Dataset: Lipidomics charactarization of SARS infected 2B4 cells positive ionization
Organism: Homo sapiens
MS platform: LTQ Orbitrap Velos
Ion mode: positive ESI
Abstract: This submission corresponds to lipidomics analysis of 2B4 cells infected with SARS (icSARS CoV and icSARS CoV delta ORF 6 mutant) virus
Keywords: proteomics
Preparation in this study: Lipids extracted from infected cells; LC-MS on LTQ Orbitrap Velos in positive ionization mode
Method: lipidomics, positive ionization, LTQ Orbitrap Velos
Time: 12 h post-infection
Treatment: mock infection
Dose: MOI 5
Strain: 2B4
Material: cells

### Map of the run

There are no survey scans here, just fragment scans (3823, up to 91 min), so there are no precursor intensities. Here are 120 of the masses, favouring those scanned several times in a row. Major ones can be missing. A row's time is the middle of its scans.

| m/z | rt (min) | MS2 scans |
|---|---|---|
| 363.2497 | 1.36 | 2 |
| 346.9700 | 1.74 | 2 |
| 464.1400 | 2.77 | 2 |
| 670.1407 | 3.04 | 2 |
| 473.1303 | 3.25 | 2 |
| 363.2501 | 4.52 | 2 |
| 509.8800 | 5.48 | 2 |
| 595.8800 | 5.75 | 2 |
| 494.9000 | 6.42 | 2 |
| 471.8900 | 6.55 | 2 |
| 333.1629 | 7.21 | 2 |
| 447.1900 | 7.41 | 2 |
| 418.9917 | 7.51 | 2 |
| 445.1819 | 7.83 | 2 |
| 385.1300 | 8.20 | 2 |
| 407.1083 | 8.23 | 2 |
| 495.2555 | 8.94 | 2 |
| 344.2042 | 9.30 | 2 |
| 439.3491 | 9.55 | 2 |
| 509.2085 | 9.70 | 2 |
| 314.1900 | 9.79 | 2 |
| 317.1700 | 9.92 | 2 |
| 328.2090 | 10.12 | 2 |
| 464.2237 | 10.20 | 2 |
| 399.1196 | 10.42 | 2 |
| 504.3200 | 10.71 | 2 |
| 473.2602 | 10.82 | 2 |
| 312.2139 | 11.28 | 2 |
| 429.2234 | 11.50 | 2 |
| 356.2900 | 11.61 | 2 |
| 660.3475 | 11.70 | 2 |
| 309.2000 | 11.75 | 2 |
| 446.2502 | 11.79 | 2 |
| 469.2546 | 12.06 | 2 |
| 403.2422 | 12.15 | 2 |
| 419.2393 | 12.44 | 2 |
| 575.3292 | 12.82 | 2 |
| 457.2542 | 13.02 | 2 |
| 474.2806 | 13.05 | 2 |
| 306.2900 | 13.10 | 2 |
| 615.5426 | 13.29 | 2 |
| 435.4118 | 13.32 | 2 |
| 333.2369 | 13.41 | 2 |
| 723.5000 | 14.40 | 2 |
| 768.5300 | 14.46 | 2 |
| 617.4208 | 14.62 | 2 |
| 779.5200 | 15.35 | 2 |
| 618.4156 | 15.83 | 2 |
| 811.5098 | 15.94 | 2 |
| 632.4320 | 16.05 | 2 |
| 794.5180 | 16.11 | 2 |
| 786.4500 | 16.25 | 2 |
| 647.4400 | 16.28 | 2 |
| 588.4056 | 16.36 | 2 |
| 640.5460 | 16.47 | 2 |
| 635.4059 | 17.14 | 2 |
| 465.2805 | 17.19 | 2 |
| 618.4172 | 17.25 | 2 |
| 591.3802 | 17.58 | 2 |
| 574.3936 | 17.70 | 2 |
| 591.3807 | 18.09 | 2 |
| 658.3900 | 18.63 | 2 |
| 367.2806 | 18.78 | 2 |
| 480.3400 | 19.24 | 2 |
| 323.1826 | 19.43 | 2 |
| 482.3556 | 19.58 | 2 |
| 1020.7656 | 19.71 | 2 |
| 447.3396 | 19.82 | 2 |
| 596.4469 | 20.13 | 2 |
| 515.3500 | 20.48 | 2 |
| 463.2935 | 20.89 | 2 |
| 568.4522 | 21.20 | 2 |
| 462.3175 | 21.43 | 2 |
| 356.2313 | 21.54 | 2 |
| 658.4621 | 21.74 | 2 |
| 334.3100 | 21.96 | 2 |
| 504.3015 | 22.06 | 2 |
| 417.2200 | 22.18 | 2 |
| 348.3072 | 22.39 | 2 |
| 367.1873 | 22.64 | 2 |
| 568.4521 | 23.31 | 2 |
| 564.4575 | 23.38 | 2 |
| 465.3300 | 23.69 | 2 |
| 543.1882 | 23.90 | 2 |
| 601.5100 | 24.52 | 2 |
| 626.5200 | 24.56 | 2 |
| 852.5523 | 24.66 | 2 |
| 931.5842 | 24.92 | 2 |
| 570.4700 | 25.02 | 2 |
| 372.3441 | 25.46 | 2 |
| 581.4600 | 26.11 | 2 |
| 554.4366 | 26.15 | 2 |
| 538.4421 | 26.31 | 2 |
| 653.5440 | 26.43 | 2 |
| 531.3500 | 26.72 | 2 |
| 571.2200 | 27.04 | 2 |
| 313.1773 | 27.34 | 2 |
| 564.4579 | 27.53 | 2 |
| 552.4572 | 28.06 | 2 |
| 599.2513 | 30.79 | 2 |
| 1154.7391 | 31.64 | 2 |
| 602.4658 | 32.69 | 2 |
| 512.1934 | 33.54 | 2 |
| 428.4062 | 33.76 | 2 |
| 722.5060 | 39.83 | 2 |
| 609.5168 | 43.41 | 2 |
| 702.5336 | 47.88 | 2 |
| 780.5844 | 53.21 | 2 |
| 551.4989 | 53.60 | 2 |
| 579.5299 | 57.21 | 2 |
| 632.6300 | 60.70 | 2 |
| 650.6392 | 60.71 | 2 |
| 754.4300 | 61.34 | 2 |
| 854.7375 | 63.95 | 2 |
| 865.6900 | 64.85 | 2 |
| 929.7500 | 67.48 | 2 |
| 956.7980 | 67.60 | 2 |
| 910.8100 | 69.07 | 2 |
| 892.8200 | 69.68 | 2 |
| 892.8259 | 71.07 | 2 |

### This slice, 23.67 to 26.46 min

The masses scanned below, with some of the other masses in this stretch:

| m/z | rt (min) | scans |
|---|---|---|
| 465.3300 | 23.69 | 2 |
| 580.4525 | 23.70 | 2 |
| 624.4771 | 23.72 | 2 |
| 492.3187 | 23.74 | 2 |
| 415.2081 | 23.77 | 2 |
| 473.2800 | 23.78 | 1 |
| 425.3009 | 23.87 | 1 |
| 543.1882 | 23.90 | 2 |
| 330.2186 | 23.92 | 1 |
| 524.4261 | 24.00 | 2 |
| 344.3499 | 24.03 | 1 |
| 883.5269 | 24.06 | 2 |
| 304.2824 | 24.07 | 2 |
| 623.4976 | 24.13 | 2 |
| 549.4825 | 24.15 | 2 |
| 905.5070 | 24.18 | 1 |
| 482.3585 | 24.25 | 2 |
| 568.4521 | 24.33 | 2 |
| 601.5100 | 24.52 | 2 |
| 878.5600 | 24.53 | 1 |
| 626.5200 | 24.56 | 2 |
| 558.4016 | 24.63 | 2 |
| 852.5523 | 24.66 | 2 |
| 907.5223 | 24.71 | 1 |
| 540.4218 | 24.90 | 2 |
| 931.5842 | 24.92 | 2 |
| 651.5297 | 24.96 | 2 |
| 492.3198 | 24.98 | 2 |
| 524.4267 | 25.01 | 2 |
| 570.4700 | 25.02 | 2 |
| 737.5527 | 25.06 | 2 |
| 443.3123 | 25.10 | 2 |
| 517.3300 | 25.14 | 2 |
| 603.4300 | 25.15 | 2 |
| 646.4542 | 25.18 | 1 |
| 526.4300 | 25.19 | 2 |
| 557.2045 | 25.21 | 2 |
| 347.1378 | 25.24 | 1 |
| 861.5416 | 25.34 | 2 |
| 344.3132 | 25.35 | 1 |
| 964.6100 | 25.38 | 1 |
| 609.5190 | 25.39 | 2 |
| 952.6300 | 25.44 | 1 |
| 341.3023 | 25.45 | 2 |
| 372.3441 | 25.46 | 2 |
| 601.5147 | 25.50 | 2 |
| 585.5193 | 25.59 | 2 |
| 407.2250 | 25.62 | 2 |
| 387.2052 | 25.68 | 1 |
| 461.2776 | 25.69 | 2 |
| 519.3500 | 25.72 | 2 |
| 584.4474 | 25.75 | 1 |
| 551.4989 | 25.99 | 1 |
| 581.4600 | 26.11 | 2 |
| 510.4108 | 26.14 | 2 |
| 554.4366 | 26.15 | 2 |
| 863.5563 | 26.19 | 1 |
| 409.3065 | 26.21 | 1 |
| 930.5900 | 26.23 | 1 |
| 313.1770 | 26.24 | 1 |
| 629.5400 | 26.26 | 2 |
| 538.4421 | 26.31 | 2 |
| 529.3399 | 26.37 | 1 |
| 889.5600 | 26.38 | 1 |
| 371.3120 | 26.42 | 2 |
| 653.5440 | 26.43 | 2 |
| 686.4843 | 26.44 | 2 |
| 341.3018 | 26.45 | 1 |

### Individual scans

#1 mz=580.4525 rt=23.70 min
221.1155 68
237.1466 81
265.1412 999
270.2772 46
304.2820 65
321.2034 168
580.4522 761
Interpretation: Formula only (level 4): C34H58O6, [M+NH4]+.
Assigned peaks: 221.1155: C13H17O3+; 237.1466: C14H21O3+; 265.1412: C15H21O4+; 270.2772: C17H36NO+; 304.2820: C17H38NO3+; 321.2034: C19H29O4+; 580.4522: C34H62NO6+ precursor

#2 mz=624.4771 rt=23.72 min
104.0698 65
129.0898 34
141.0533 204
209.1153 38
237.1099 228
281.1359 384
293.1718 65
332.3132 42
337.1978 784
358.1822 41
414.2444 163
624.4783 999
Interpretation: Formula only (level 4): C36H65NO7, [M+H]+.
Assigned peaks: 104.0698: C4H10NO2+; 129.0898: C7H13O2+; 141.0533: C7H9O3+; 209.1153: C12H17O3+; 237.1099: C13H17O4+; 281.1359: C15H21O5+; 293.1718: C17H25O4+; 332.3132: C19H42NO3+; 337.1978: C19H29O5+; 358.1822: C17H28NO7+; 414.2444: C21H36NO7+; 624.4783: C36H66NO7+ precursor

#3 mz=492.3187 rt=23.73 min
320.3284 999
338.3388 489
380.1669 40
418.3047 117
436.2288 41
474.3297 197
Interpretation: Ranked ion formulas (unconfirmed): C28H47NO4P+, score 0.09.

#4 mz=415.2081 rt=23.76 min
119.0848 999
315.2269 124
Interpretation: Ion formula probably C24H31O6+.
Assigned peaks: 119.0848: C9H11+
Structure candidates for C24H30O6 [M+H]+, most likely first: CCc1ccc(C2OC3COC(c4ccc(CC)cc4)OC3C(C(O)CO)O2)cc1 17%; Dimethyldibenzylidene sorbitol, Cc1ccc(C2OC3COC(c4ccc(C)c(C)c4)OC3C(C(O)CO)O2)cc1C 9%; other 74%

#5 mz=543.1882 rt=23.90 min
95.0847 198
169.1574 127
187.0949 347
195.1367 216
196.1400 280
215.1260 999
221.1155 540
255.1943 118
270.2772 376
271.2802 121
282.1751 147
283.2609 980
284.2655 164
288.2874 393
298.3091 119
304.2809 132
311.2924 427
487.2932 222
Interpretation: Low-mass fragments fit 169.1574 C11H21O+, 95.0847 C7H11+.

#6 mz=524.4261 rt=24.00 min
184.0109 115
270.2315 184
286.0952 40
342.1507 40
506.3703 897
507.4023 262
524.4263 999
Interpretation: Ion formula probably C31H58NO5+. This scan alone may not settle the call.

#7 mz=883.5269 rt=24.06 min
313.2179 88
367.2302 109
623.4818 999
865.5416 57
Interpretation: Likely the lipid PI 38:6 (C47H79O13P, [M+H]+). This scan alone may not settle the call.
Assigned peaks: 367.2302: C17H35O8+; 623.4818: C37H67O7+

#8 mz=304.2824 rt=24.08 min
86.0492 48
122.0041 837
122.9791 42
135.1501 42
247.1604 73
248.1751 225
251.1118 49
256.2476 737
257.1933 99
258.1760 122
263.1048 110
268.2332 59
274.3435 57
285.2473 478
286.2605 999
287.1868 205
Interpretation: Ion formula C17H38NO3+; adduct and structure open. This scan alone may not settle the call. Some main peaks are unassigned, so the spectrum may be mixed.

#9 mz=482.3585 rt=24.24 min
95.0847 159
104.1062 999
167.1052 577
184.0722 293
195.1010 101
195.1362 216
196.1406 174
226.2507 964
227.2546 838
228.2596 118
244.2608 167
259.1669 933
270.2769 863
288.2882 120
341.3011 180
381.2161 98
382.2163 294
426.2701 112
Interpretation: Ranked ion formulas (unconfirmed): C31H48NO3+, score 0.73. Assuming C31H48NO3+: assigned ions: 341.3011 C21H41O3+, 288.2882 C17H38NO2+, 270.2769 C17H36NO+, 259.1669 C17H23O2+, 244.2608 C15H34NO+, 226.2507 C15H32N+, 195.1362 C12H19O2+, 195.1010 C11H15O3+, 167.1052 C10H15O2+, 104.1062 C5H14NO+, 95.0847 C7H11+.

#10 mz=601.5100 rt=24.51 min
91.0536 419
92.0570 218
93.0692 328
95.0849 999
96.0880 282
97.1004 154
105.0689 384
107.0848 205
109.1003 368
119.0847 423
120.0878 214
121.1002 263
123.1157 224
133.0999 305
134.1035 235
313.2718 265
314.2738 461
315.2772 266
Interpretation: Low-mass fragments fit 133.0999 C10H13+, 123.1157 C9H15+, 121.1002 C9H13+, 119.0847 C9H11+, 109.1003 C8H13+, 107.0848 C8H11+, 105.0689 C8H9+, 97.1004 C7H13+, 95.0849 C7H11+, 93.0692 C7H9+, 91.0536 C7H7+.

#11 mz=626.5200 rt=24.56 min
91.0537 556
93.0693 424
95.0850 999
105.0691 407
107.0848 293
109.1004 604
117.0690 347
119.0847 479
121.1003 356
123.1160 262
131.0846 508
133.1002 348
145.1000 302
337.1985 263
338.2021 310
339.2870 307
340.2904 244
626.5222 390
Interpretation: Low-mass fragments fit 145.1000 C11H13+, 133.1002 C10H13+, 131.0846 C10H11+, 123.1160 C9H15+, 121.1003 C9H13+, 119.0847 C9H11+, 117.0690 C9H9+, 109.1004 C8H13+, 107.0848 C8H11+, 105.0691 C8H9+, 95.0850 C7H11+, 93.0693 C7H9+, 91.0537 C7H7+.

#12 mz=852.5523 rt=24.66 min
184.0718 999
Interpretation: Ion formula probably C43H83NO13P+. This ion alone may not settle the call.
Assigned peaks: 184.0718: C5H15NO4P+

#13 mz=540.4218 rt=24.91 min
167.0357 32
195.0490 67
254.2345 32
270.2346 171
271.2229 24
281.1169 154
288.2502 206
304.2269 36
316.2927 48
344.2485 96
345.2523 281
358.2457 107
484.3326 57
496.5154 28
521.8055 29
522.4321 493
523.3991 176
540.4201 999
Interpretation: Ion formula probably C31H58NO6+. This scan alone may not settle the call.

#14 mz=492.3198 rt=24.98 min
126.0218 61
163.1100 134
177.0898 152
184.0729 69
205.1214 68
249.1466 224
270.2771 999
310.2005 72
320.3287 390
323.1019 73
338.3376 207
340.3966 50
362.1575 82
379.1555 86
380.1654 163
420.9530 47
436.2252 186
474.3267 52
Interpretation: Ion formula probably C28H47NO4P+. This ion alone may not settle the call.
Assigned peaks: 163.1100: C11H15O+; 184.0729: C5H15NO4P+; 270.2771: C17H36NO+; 320.3287: C22H42N+

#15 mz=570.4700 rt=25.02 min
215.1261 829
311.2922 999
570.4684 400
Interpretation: Ranked ion formulas (unconfirmed): C33H64NO6+, score 0.32.

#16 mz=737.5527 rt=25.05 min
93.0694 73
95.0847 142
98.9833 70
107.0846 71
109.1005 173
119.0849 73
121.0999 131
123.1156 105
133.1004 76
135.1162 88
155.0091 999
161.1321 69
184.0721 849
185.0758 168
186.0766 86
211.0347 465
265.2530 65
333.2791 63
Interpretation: Tentatively the lipid PE-Cer 40:5;O2 (C42H77N2O6P, [M+H]+).
Assigned peaks: 93.0694: C7H9+; 95.0847: C7H11+; 98.9833: H4O4P+; 107.0846: C8H11+; 109.1005: C8H13+; 119.0849: C9H11+; 121.0999: C9H13+; 123.1156: C9H15+; 133.1004: C10H13+; 135.1162: C10H15+; 155.0091: C3H8O5P+; 161.1321: C12H17+; 184.0721: C5H15NO4P+; 211.0347: C6H12O6P+

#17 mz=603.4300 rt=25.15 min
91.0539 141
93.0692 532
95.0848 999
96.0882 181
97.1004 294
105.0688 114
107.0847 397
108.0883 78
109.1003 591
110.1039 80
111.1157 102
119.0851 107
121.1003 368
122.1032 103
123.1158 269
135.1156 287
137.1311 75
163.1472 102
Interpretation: Ranked ion formulas (unconfirmed): C35H59N2O6+, score 0.11. Low-mass fragments fit 163.1472 C12H19+, 137.1311 C10H17+, 135.1156 C10H15+, 123.1158 C9H15+, 121.1003 C9H13+, 119.0851 C9H11+, 111.1157 C8H15+, 109.1003 C8H13+, 107.0847 C8H11+, 105.0688 C8H9+, 97.1004 C7H13+, 95.0848 C7H11+, 93.0692 C7H9+, 91.0539 C7H7+.

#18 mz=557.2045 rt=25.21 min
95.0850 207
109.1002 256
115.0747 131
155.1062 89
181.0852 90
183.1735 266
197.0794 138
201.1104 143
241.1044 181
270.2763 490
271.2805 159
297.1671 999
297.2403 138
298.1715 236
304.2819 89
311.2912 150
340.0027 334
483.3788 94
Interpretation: Low-mass fragments fit 155.1062 C9H15O2+, 115.0747 C6H11O2+, 109.1002 C8H13+, 95.0850 C7H11+.

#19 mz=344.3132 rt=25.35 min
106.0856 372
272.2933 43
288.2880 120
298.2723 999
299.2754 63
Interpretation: C20H42NO3+; most likely C20H41NO3 as [M+H]+. No structure assigned.
Assigned peaks: 106.0856: C4H12NO2+; 272.2933: C17H38NO+; 288.2880: C17H38NO2+; 298.2723: C18H36NO2+
Structure candidates for C20H41NO3 [M+H]+, most likely first: CCCCCCCCCCCCCCCCNC(C(=O)O)C(C)O 17%; other 83%

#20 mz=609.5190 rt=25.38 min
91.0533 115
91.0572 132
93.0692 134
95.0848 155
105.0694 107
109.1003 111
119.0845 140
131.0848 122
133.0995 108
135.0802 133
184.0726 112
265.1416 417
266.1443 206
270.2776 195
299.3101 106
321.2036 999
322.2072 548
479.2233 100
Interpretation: Ion formula probably C41H69O3+. This ion alone may not settle the call.

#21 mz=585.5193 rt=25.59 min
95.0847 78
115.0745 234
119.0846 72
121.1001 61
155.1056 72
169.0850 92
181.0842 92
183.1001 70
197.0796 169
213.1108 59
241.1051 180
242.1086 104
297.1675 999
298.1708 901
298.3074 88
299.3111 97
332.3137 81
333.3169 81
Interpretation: Ion formula probably C39H69O3+. This ion alone may not settle the call.

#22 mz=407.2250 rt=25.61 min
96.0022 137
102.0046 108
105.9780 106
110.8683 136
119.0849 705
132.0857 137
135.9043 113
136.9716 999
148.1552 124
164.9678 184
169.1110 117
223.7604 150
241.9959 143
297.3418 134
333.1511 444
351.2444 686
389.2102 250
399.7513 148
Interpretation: Ion formula probably C20H39O4S2+.

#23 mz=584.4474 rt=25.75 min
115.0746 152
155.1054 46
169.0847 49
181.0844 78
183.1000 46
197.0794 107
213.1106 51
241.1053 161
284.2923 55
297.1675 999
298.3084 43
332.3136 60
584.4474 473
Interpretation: Ion formula probably C33H62NO7+.
Assigned peaks: 115.0746: C6H11O2+; 155.1054: C9H15O2+; 169.0847: C9H13O3+; 181.0844: C10H13O3+; 183.1000: C10H15O3+; 197.0794: C10H13O4+; 213.1106: C11H17O4+; 241.1053: C12H17O5+; 284.2923: C18H38NO+; 297.1675: C16H25O5+; 298.3084: C19H40NO+; 332.3136: C19H42NO3+; 584.4474: C33H62NO7+ precursor

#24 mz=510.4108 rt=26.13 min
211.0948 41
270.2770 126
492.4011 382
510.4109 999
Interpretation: Ion formula C30H56NO5+; adduct and structure open.
Assigned peaks: 211.0948: C11H15O4+; 270.2770: C17H36NO+; 492.4011: C30H54NO4+; 510.4109: C30H56NO5+ precursor

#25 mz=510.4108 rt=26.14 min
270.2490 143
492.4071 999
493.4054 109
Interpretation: Ion formula probably C30H56NO5+.

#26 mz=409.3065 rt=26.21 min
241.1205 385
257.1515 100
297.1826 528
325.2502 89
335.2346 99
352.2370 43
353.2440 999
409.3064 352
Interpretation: C28H41O2+; most likely C28H40O2 as [M+H]+. No structure assigned.
Assigned peaks: 241.1205: C16H17O2+; 257.1515: C17H21O2+; 297.1826: C20H25O2+; 325.2502: C23H33O+; 335.2346: C24H31O+; 353.2440: C24H33O2+; 409.3064: C28H41O2+ precursor
Structure candidates for C28H40O2 [M+H]+, most likely first: CC(C)(C)C1=CC(=C2C=C(C(C)(C)C)C(=O)C(C(C)(C)C)=C2)C=C(C(C)(C)C)C1=O 37%; CCC(C)C1=CC(=C2C=C(C(C)CC)C(=O)C(C(C)CC)=C2)C=C(C(C)CC)C1=O 8%; CCCCC1=CC(=C2C=C(CCCC)C(=O)C(CCCC)=C2)C=C(CCCC)C1=O 4%; CC(C)(C)C1=CC(=C2C=C(C(C)(C)C)C=C(C(C)(C)C)C2=O)C(=O)C(C(C)(C)C)=C1 3%; other 48%

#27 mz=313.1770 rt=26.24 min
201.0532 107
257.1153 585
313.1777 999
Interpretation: Ion formula C20H25O3+; adduct and structure open.
Assigned peaks: 201.0532: C12H9O3+; 257.1153: C16H17O3+; 313.1777: C20H25O3+ precursor

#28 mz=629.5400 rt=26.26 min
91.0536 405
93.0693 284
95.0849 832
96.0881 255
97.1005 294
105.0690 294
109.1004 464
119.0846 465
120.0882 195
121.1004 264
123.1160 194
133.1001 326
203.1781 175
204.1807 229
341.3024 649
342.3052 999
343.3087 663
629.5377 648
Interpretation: Low-mass fragments fit 133.1001 C10H13+, 123.1160 C9H15+, 121.1004 C9H13+, 119.0846 C9H11+, 109.1004 C8H13+, 105.0690 C8H9+, 97.1005 C7H13+, 95.0849 C7H11+, 93.0693 C7H9+, 91.0536 C7H7+.

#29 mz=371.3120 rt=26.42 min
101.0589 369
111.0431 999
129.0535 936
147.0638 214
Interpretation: Likely Di(2-ethylhexyl) adipate, CCCCC(CC)COC(=O)CCCCC(=O)OCC(CC)CCCC (C22H42O4, [M+H]+).
Assigned peaks: 101.0589: C5H9O2+; 111.0431: C6H7O2+; 129.0535: C6H9O3+; 147.0638: C6H11O4+
Structure candidates for C22H42O4 [M+H]+, most likely first: Di(2-ethylhexyl) adipate, CCCCC(CC)COC(=O)CCCCC(=O)OCC(CC)CCCC 76%; Dioctyl adipate, CCCCCCCCOC(=O)CCCCC(=O)OCCCCCCCC 7%; other 17%

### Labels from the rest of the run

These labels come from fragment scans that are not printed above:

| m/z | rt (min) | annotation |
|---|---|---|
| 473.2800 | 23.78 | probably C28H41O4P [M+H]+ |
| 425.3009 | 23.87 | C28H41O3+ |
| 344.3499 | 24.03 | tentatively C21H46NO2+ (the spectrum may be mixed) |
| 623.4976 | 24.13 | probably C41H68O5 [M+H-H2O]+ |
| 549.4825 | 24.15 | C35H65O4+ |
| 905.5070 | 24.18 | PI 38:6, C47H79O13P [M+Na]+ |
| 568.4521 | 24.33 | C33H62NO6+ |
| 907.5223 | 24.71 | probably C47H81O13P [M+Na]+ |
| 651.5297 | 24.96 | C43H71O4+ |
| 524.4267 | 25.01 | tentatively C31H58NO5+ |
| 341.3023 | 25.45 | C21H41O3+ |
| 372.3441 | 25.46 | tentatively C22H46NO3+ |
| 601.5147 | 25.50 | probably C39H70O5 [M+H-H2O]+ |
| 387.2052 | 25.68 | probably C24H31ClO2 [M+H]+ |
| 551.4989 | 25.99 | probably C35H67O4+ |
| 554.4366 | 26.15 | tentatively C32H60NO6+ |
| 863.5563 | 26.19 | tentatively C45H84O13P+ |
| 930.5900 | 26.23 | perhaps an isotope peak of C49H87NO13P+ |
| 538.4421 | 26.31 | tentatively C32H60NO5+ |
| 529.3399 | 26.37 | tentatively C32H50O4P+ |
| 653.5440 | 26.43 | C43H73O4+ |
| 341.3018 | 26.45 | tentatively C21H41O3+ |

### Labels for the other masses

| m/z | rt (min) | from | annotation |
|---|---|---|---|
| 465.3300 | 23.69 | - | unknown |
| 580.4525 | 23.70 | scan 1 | probably C34H58O6 [M+NH4]+ |
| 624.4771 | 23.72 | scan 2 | probably C36H65NO7 [M+H]+ |
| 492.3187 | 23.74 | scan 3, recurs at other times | unknown (perhaps background, or a peak's tail) |
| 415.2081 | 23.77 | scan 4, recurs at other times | tentatively C24H31O6+ (perhaps background, or a peak's tail) |
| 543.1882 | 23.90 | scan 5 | unknown |
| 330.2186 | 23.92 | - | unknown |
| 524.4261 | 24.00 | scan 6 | tentatively C31H58NO5+ |
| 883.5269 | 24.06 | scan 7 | likely PI 38:6, C47H79O13P [M+H]+ |
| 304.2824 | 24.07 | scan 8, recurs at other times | probably C17H38NO3+ (the spectrum may be mixed) (perhaps background, or a peak's tail) |
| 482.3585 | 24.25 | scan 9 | unknown |
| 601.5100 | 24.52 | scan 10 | unknown |
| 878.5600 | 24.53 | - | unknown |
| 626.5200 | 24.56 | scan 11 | unknown |
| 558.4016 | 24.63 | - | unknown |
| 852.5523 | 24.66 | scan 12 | tentatively C43H83NO13P+ |
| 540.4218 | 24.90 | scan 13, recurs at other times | tentatively C31H58NO6+ (perhaps background, or a peak's tail) |
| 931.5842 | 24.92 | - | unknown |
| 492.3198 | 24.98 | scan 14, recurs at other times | tentatively C28H47NO4P+ (perhaps background, or a peak's tail) |
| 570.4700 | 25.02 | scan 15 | unknown |
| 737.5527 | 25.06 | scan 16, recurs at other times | tentatively PE-Cer 40:5;O2, C42H77N2O6P [M+H]+ (perhaps background, or a peak's tail) |
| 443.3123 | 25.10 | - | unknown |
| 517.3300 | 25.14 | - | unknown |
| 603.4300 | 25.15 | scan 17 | unknown |
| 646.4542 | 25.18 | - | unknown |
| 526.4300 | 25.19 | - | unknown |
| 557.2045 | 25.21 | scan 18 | unknown |
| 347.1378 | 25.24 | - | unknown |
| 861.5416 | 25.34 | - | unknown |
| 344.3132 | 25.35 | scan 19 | probably C20H41NO3 [M+H]+ |
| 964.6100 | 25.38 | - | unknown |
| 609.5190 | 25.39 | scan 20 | tentatively C41H69O3+ |
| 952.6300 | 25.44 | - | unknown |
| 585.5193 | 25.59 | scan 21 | tentatively C39H69O3+ |
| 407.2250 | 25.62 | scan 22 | tentatively C20H39O4S2+ |
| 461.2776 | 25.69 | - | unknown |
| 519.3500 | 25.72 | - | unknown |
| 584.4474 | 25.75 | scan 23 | tentatively C33H62NO7+ |
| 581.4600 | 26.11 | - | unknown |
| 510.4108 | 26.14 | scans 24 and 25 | C30H56NO5+ |
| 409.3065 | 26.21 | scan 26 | probably C28H40O2 [M+H]+ |
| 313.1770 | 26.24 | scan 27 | C20H25O3+ |
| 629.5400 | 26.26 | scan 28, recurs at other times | unknown (perhaps background, or a peak's tail) |
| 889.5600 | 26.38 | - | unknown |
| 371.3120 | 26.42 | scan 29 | likely Di(2-ethylhexyl) adipate, C22H42O4 [M+H]+, usually a lab contaminant |
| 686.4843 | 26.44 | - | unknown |